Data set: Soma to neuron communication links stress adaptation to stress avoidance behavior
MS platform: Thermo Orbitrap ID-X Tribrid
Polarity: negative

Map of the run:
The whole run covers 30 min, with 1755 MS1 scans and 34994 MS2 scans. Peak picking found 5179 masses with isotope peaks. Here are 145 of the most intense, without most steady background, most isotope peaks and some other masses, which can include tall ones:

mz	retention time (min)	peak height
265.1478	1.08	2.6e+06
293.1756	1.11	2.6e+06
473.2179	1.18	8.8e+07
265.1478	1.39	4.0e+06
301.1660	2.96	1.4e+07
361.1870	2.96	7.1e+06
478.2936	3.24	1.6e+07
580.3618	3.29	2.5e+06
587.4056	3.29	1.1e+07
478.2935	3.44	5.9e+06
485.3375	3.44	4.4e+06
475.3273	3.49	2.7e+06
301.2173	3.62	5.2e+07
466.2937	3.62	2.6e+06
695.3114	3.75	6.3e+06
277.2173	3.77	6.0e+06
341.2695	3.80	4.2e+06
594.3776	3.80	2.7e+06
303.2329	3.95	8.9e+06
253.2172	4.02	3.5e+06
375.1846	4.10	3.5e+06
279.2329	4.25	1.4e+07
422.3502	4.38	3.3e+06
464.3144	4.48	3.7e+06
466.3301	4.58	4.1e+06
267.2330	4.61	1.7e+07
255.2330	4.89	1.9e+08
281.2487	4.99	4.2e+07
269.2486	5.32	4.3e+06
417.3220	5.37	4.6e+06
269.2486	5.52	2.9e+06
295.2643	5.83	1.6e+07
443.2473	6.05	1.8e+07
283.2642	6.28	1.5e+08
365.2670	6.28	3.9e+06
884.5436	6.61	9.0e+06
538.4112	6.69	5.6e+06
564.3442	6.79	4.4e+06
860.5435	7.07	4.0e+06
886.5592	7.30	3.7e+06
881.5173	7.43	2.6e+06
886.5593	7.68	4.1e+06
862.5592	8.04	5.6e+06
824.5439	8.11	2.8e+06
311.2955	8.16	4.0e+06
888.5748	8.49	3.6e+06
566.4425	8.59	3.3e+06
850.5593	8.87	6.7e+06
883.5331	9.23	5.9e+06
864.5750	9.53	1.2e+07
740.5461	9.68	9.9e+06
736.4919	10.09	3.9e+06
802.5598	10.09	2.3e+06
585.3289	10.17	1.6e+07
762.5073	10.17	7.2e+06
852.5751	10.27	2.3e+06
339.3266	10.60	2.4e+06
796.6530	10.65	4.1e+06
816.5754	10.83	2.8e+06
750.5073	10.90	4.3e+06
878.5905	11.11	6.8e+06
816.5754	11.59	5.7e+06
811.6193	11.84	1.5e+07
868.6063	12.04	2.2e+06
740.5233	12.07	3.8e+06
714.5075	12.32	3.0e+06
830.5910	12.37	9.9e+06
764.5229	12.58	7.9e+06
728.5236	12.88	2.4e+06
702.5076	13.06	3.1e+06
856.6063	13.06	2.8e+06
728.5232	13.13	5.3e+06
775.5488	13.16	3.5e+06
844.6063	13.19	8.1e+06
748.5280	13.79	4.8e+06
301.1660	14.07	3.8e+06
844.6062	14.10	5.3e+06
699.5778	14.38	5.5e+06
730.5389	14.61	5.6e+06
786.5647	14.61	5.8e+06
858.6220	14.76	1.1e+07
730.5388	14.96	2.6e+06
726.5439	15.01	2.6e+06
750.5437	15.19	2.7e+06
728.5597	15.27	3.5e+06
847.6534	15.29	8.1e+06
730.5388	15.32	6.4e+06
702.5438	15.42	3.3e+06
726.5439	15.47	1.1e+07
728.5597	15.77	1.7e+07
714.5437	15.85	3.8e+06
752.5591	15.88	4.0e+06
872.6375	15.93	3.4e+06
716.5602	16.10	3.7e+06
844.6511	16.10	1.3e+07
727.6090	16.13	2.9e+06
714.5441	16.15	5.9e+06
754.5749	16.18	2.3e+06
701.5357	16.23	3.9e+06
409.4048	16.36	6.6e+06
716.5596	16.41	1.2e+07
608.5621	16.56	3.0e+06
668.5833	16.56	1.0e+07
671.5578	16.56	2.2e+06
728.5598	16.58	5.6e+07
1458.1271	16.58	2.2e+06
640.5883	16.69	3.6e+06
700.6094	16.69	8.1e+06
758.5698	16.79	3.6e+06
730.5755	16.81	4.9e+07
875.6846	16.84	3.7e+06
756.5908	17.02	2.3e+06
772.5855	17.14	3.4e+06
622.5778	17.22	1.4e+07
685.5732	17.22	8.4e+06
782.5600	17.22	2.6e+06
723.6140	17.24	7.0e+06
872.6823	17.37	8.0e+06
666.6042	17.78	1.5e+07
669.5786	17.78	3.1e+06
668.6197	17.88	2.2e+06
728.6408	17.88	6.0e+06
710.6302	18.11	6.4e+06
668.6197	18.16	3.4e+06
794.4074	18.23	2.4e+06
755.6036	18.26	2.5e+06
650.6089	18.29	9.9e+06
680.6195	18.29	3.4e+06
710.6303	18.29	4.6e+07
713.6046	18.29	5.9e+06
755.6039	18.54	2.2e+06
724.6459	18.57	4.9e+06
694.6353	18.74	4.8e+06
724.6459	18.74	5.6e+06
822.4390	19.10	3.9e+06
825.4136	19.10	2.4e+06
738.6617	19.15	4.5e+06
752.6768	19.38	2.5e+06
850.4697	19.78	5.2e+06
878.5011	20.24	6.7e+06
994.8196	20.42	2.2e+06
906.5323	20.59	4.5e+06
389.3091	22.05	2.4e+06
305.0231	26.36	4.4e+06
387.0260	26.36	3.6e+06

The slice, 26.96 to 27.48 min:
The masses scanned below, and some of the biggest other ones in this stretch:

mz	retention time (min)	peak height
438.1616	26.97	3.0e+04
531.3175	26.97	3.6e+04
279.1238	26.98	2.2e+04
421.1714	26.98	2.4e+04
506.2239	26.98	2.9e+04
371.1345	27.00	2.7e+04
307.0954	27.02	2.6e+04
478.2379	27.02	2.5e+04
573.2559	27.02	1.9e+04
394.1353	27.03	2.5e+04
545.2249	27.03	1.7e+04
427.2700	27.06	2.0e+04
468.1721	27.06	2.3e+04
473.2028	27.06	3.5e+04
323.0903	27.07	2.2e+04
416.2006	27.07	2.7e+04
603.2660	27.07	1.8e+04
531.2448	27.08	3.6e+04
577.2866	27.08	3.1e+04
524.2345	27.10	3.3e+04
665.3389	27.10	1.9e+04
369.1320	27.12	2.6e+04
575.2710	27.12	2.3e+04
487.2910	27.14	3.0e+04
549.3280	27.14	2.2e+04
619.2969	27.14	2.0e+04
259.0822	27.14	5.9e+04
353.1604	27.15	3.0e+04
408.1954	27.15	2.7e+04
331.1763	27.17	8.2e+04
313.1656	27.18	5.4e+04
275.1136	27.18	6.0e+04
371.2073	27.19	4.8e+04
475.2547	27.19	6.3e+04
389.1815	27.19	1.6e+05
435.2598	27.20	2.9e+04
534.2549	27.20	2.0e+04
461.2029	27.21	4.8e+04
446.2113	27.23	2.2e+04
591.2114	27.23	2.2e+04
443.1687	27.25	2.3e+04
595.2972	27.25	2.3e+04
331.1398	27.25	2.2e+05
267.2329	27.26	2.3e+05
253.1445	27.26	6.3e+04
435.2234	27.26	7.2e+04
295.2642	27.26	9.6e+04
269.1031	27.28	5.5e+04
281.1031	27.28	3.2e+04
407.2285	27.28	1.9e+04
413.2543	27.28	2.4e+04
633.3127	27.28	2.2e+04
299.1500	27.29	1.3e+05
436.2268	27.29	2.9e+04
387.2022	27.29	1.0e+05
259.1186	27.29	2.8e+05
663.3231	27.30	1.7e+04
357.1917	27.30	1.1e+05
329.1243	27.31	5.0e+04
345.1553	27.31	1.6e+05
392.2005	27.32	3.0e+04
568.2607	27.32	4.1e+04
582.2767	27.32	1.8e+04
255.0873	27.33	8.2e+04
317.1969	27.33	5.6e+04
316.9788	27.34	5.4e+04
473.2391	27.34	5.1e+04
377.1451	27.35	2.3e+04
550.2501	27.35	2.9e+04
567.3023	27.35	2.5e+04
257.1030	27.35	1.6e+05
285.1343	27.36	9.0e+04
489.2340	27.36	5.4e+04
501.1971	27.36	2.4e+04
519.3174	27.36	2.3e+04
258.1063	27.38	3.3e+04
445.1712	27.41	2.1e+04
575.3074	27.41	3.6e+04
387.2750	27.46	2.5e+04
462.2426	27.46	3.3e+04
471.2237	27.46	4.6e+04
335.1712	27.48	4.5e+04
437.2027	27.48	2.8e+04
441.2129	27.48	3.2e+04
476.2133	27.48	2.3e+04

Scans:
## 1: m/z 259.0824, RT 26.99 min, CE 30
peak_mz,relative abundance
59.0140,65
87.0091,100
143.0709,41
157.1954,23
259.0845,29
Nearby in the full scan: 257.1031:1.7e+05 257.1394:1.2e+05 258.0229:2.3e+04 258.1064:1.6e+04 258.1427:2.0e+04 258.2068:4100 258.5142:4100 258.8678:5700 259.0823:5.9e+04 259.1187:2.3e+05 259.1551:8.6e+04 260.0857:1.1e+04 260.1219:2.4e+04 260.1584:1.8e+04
Composition C11H15O7-; not identified further. Confidence 0.99.
Fragment ions:
  59.0140: C2H3O2-
  87.0091: C3H3O3- (loss of C8H12O4)
  143.0709: C7H11O3- (loss of C4H4O4)
  259.0845: C11H15O7- precursor

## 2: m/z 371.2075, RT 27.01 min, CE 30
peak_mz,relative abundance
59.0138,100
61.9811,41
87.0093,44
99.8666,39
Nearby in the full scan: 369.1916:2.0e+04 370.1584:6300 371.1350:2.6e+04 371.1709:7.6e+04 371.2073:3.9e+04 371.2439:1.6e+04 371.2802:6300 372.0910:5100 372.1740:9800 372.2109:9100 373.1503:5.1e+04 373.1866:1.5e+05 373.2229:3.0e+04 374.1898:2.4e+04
Composition C19H31O7-; not identified further. Confidence 0.92.
Fragment ions:
  59.0138: C2H3O2-
  87.0093: C3H3O3-

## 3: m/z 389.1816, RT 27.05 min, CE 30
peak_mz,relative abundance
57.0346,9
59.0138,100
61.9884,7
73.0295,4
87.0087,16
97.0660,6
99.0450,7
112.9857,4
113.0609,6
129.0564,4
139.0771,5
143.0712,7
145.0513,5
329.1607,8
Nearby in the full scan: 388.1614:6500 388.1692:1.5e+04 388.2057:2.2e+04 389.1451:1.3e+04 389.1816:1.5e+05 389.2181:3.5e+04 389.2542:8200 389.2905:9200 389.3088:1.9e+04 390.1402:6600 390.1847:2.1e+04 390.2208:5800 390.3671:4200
Composition C18H29O9-; not identified further. Confidence 1.00.
Fragment ions:
  57.0346: C3H5O-
  59.0138: C2H3O2-
  73.0295: C3H5O2-
  87.0087: C3H3O3-
  97.0660: C6H9O-
  99.0450: C5H7O2-
  113.0609: C6H9O2-
  139.0771: C8H11O2-
  143.0712: C7H11O3-
  145.0513: C6H9O4-
  329.1607: C16H25O7- (loss of C2H4O2)

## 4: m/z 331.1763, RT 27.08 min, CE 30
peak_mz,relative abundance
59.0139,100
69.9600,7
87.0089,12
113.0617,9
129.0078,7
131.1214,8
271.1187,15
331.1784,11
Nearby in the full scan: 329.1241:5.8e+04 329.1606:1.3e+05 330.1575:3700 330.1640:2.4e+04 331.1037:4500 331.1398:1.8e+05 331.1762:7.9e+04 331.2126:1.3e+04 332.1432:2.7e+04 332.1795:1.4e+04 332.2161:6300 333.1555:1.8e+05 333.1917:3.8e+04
Composition C16H27O7-; not identified further. Confidence 0.98.
Fragment ions:
  59.0139: C2H3O2-
  87.0089: C3H3O3-
  113.0617: C6H9O2-
  271.1187: C13H19O6- (loss of C3H8O)
  331.1784: C16H27O7- precursor

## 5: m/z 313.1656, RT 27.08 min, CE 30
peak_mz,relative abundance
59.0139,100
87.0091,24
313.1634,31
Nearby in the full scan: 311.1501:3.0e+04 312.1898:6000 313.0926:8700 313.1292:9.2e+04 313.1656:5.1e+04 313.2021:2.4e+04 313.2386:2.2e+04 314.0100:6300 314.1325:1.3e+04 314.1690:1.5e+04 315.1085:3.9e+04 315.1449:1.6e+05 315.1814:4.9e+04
Composition C16H25O6-; not identified further. Confidence 0.97.
Fragment ions:
  59.0139: C2H3O2-
  87.0091: C3H3O3-
  313.1634: C16H25O6- precursor

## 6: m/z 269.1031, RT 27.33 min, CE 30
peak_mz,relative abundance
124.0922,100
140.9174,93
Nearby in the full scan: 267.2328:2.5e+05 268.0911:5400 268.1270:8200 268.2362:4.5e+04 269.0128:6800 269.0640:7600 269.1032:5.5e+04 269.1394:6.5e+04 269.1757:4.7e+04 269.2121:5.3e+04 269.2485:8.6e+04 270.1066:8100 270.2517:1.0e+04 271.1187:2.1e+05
Best ion formula, uncertain: C13H17O6-. This scan alone may not settle the call. The spectrum may be mixed.

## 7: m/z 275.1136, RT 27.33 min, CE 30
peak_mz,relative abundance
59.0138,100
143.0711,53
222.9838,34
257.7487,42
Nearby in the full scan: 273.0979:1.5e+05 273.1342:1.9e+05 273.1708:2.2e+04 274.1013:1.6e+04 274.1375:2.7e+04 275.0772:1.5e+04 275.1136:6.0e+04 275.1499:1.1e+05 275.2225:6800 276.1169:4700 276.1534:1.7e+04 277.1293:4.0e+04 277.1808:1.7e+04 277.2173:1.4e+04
Composition C12H19O7-; not identified further. Confidence 0.91.
Fragment ions:
  59.0138: C2H3O2-
  143.0711: C7H11O3- (loss of C5H8O4)

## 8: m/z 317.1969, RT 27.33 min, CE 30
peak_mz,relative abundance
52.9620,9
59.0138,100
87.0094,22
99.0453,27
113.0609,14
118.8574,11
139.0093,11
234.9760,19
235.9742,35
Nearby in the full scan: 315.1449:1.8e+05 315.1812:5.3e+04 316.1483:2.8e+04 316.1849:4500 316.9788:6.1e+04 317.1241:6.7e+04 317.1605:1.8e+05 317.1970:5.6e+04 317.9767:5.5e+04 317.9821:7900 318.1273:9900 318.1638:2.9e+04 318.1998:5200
Best ion formula, uncertain: C16H29O6-. Confidence 0.61. The spectrum may be mixed.
Fragment ions:
  59.0138: C2H3O2-
  87.0094: C3H3O3-
  99.0453: C5H7O2-
  113.0609: C6H9O2-

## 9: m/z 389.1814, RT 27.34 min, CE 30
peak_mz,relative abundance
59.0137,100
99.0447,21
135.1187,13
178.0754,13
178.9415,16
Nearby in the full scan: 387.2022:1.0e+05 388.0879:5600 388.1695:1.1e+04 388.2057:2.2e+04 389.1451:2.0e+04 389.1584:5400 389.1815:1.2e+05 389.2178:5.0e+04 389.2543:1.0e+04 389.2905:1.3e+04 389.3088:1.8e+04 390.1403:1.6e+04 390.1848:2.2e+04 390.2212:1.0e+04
Composition C18H29O9-; not identified further. Confidence 0.97.
Fragment ions:
  59.0137: C2H3O2-
  99.0447: C5H7O2-
  135.1187: C10H15-

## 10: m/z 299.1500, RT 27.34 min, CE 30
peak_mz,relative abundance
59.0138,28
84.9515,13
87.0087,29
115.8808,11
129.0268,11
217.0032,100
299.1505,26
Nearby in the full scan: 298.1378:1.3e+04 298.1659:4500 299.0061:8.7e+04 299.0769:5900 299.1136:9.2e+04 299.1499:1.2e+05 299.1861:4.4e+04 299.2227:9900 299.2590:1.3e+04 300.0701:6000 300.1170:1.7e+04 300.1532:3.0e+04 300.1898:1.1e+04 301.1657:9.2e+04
Best ion formula, uncertain: C15H23O6-. This ion alone may not settle the call. Much of the strong signal is not assigned to this ion. The spectrum may be mixed.

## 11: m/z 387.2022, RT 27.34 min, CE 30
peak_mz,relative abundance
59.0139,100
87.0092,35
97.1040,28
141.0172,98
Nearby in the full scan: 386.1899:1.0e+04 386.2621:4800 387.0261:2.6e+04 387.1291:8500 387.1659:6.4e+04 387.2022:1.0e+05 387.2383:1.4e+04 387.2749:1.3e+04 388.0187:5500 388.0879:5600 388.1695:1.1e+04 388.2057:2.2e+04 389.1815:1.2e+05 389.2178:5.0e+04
Best ion formula, uncertain: C19H31O8-. Confidence 0.57. The spectrum may be mixed.
Fragment ions:
  59.0139: C2H3O2-
  87.0092: C3H3O3-

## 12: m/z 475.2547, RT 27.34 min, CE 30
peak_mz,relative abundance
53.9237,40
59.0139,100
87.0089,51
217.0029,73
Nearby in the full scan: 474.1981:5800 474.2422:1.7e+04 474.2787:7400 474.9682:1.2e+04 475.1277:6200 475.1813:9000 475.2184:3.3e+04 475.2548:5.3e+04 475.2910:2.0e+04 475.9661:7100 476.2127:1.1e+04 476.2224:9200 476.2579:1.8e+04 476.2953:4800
Best ion formula, uncertain: C23H39O10-. This ion alone may not settle the call. Confidence 0.85. The spectrum may be mixed.
Fragment ions:
  59.0139: C2H3O2-
  87.0089: C3H3O3-

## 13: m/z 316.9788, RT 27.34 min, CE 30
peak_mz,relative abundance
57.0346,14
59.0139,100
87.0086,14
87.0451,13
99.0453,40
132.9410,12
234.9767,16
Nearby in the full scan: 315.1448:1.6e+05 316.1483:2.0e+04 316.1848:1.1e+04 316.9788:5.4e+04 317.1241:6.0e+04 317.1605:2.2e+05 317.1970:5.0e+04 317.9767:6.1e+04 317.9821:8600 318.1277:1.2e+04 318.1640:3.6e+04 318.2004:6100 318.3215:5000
Likely salt cluster ion: C2H11O9Na6-. Confidence 0.93. The spectrum may be mixed.

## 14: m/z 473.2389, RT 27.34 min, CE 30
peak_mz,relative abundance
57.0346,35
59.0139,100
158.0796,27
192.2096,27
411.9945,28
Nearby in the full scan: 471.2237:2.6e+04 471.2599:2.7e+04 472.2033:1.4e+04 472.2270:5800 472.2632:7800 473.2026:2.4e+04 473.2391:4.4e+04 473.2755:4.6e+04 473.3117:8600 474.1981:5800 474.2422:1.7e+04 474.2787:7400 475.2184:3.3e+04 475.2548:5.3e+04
Best ion formula, uncertain: C23H37O10-. This scan alone may not settle the call. Confidence 0.71. The spectrum may be mixed.
Fragment ions:
  57.0346: C3H5O-
  59.0139: C2H3O2-

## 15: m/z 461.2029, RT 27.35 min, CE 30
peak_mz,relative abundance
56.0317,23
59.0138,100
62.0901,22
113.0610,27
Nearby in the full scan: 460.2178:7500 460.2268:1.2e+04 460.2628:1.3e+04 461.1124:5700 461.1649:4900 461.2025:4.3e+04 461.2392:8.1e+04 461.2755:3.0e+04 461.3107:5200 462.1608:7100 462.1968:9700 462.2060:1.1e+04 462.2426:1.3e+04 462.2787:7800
Best ion formula, uncertain: C21H33O11-. This scan alone may not settle the call. Confidence 0.83. The spectrum may be mixed.
Fragment ions:
  59.0138: C2H3O2-
  113.0610: C6H9O2-

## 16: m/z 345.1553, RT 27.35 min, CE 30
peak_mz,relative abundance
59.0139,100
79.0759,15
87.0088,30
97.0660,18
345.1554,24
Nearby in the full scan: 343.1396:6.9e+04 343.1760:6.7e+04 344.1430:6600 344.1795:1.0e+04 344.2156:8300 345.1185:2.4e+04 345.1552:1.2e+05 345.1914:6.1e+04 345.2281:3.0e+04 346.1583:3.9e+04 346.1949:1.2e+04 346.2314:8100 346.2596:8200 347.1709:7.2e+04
Composition C16H25O8-; not identified further. Confidence 0.93.
Fragment ions:
  59.0139: C2H3O2-
  87.0088: C3H3O3-
  97.0660: C6H9O-
  345.1554: C16H25O8- precursor

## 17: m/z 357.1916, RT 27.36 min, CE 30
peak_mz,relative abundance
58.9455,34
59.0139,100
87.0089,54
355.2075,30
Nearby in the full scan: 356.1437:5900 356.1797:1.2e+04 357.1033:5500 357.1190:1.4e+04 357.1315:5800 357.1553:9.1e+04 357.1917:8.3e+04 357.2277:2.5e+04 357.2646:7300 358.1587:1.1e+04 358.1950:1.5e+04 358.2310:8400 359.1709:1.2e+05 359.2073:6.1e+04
Composition C18H29O7-; not identified further. Confidence 0.98.
Fragment ions:
  59.0139: C2H3O2-
  87.0089: C3H3O3-

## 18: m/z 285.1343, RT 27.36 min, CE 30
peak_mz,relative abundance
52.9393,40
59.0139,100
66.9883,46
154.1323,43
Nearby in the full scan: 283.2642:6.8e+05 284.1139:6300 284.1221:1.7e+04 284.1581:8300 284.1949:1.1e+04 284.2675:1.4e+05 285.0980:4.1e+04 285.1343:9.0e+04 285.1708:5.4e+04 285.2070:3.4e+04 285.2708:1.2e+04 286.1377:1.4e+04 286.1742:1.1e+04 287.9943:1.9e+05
Best ion formula, uncertain: C14H21O6-. The spectrum may be mixed.

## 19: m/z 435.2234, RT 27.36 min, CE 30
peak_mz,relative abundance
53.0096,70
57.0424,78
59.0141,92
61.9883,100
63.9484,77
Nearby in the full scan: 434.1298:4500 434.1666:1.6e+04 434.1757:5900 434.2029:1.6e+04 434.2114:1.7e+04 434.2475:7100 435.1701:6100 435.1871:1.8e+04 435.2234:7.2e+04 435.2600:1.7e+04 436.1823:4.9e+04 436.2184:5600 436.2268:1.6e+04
Composition C20H35O10-; not identified further. This scan alone may not settle the call. Much of the strong signal is not assigned to this ion.

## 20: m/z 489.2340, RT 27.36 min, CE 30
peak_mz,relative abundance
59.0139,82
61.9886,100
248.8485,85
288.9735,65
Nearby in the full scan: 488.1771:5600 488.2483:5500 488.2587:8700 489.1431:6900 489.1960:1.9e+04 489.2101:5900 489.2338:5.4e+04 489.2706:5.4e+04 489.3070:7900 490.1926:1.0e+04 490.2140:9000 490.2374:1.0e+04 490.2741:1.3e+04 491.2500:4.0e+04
Best ion formula, uncertain: C23H37O11-. This ion alone may not settle the call. Much of the strong signal is not assigned to this ion. The spectrum may be mixed.

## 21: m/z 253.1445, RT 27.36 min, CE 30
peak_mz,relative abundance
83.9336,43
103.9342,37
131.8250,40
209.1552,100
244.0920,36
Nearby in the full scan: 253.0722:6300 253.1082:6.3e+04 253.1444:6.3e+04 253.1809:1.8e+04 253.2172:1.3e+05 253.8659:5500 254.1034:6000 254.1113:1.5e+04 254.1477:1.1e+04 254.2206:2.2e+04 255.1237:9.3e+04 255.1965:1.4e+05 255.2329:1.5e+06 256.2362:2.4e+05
Best ion formula, uncertain: C14H21O4-. The spectrum may be mixed.

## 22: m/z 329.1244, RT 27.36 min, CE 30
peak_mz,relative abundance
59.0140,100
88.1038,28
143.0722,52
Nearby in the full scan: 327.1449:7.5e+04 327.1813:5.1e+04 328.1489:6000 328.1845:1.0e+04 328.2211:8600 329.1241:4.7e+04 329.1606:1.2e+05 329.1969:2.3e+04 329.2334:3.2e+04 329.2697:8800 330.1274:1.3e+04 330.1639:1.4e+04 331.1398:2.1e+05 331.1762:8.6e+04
Best ion formula, uncertain: C15H21O8-. This scan alone may not settle the call. Confidence 0.89. The spectrum may be mixed.
Fragment ions:
  59.0140: C2H3O2-
  143.0722: C7H11O3- (loss of C8H10O5)

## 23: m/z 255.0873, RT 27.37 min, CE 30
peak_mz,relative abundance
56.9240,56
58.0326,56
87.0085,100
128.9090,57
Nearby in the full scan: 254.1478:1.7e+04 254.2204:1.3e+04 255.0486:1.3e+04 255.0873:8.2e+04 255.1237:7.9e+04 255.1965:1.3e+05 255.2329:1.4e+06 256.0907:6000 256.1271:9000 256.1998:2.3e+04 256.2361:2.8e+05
Best ion formula, uncertain: C12H15O6-. This scan alone may not settle the call. The spectrum may be mixed.

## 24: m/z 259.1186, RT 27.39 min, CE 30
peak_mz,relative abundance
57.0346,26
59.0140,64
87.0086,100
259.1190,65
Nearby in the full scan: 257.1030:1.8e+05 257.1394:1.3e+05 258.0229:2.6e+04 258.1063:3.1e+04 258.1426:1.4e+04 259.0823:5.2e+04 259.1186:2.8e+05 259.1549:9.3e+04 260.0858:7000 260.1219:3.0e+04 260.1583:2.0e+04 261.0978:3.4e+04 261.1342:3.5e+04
Composition C12H19O6-; not identified further. Confidence 0.99.
Fragment ions:
  57.0346: C3H5O-
  59.0140: C2H3O2-
  87.0086: C3H3O3- (loss of C9H16O3)
  259.1190: C12H19O6- precursor

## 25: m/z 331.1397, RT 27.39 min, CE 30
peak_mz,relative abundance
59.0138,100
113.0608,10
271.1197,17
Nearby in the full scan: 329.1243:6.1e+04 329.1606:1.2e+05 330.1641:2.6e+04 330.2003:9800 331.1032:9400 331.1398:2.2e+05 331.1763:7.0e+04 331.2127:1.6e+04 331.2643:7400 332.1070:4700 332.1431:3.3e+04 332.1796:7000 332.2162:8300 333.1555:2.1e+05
Composition C15H23O8-; not identified further. Confidence 0.99.
Fragment ions:
  59.0138: C2H3O2-
  113.0608: C6H9O2-
  271.1197: C13H19O6- (loss of C2H4O2)

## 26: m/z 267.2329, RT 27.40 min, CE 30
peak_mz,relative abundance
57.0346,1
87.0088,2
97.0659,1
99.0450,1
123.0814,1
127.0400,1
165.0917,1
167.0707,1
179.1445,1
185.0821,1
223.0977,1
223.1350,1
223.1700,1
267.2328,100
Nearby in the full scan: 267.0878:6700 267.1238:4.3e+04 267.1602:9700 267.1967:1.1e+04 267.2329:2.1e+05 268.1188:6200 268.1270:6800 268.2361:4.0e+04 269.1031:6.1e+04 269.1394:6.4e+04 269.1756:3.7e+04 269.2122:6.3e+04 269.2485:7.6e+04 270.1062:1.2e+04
Likely formula C17H32O2 ([M-H]-, ion C17H31O2-).

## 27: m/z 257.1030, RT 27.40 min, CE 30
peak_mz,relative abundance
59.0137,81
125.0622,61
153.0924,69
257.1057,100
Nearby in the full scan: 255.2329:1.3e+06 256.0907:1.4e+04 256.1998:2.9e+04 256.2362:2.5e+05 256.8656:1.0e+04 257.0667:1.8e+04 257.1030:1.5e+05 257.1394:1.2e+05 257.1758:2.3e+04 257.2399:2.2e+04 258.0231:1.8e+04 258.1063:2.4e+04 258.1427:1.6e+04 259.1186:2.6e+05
Likely formula C12H18O6 ([M-H]-, ion C12H17O6-). Confidence 0.73. The spectrum may be mixed.
Chance of each structure for C12H18O6 [M-H]-:
  6-acetyloxy-2-ethoxycarbonyl-2-methylhex-4-enoic acid, CCOC(=O)C(C)(CC=CCOC(C)=O)C(=O)O, p=8%
  2-(2-acetyloxyethyl)cyclohexane-1,4-dicarboxylic acid, CC(=O)OCCC1CC(C(=O)O)CCC1C(=O)O, p=6%
  6-acetyloxy-2-ethoxycarbonyl-2-methylhex-3-enoic acid, CCOC(=O)C(C)(C=CCCOC(C)=O)C(=O)O, p=3%
  something else, p=83%
Fragment ions:
  59.0137: C2H3O2- (loss of C10H14O4)
  153.0924: C9H13O2- (loss of C3H4O4)
  257.1057: C12H17O6- precursor

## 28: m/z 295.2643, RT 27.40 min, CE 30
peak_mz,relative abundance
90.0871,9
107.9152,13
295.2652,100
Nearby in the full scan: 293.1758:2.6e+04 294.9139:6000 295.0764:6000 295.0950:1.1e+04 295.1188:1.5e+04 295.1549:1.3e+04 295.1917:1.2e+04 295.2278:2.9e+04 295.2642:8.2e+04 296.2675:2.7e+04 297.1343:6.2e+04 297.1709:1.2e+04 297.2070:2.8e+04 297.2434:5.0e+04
Best ion formula, uncertain: C19H35O2-. This scan alone may not settle the call. The spectrum may be mixed.

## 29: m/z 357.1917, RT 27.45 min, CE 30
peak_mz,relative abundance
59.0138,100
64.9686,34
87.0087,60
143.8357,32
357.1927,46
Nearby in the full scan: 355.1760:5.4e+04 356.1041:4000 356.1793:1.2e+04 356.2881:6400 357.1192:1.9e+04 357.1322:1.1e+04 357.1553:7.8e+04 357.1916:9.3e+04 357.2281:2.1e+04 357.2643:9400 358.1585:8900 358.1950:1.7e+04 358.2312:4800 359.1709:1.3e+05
Composition C18H29O7-; not identified further. Confidence 0.94.
Fragment ions:
  59.0138: C2H3O2-
  87.0087: C3H3O3-
  357.1927: C18H29O7- precursor

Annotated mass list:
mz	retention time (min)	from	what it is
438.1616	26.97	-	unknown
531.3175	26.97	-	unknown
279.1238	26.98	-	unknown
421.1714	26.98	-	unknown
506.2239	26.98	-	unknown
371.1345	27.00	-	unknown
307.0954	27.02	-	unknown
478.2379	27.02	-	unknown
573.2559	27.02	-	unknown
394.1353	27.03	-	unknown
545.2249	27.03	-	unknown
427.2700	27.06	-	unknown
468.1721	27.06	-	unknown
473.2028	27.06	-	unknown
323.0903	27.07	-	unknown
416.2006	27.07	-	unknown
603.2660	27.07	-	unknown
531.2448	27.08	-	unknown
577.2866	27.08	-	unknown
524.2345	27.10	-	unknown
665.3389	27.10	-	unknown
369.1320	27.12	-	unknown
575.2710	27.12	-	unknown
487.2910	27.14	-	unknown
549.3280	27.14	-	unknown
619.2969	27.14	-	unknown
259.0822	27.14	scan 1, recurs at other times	C11H15O7- (perhaps background, or a peak's tail)
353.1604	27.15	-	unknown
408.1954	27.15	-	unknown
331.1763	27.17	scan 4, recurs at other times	C16H27O7- (perhaps background, or a peak's tail)
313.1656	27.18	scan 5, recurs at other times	C16H25O6- (perhaps background, or a peak's tail)
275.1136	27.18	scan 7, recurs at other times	C12H19O7- (perhaps background, or a peak's tail)
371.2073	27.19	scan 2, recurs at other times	C19H31O7- (perhaps background, or a peak's tail)
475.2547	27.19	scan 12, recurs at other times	tentatively C23H39O10- (the spectrum may be mixed) (perhaps background, or a peak's tail)
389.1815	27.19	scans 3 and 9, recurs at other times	C18H29O9- (perhaps background, or a peak's tail)
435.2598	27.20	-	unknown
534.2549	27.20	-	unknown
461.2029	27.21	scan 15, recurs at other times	tentatively C21H33O11- (the spectrum may be mixed) (perhaps background, or a peak's tail)
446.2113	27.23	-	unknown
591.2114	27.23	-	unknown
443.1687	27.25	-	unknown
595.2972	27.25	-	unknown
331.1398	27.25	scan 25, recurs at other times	C15H23O8- (perhaps background, or a peak's tail)
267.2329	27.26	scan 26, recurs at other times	probably C17H32O2 [M-H]- (perhaps background, or a peak's tail)
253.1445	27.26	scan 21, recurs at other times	tentatively C14H21O4- (the spectrum may be mixed) (perhaps background, or a peak's tail)
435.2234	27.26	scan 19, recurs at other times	probably C20H35O10- (the spectrum may be mixed) (perhaps background, or a peak's tail)
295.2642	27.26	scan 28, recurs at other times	tentatively C19H35O2- (the spectrum may be mixed) (perhaps background, or a peak's tail)
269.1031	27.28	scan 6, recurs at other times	tentatively C13H17O6- (the spectrum may be mixed) (perhaps background, or a peak's tail)
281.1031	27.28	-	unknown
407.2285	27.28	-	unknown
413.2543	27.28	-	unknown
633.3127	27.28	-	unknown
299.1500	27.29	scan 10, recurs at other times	tentatively C15H23O6- (the spectrum may be mixed) (perhaps background, or a peak's tail)
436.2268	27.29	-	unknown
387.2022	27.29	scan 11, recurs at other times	tentatively C19H31O8- (the spectrum may be mixed) (perhaps background, or a peak's tail)
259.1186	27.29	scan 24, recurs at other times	C12H19O6- (perhaps background, or a peak's tail)
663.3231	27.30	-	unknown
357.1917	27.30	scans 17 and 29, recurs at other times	C18H29O7- (perhaps background, or a peak's tail)
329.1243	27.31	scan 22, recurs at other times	tentatively C15H21O8- (the spectrum may be mixed) (perhaps background, or a peak's tail)
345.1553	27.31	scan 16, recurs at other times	C16H25O8- (perhaps background, or a peak's tail)
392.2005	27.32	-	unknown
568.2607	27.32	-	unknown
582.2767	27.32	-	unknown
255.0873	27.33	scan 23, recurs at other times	tentatively C12H15O6- (the spectrum may be mixed) (perhaps background, or a peak's tail)
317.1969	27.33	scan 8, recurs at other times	tentatively C16H29O6- (the spectrum may be mixed) (perhaps background, or a peak's tail)
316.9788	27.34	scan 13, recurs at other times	probably a salt cluster ion (perhaps background, or a peak's tail)
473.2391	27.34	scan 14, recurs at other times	tentatively C23H37O10- (the spectrum may be mixed) (perhaps background, or a peak's tail)
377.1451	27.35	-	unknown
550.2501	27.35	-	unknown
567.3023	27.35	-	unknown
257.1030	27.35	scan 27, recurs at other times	probably C12H18O6 [M-H]- (the spectrum may be mixed) (perhaps background, or a peak's tail)
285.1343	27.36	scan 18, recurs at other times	tentatively C14H21O6- (the spectrum may be mixed) (perhaps background, or a peak's tail)
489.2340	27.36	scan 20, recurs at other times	tentatively C23H37O11- (the spectrum may be mixed) (perhaps background, or a peak's tail)
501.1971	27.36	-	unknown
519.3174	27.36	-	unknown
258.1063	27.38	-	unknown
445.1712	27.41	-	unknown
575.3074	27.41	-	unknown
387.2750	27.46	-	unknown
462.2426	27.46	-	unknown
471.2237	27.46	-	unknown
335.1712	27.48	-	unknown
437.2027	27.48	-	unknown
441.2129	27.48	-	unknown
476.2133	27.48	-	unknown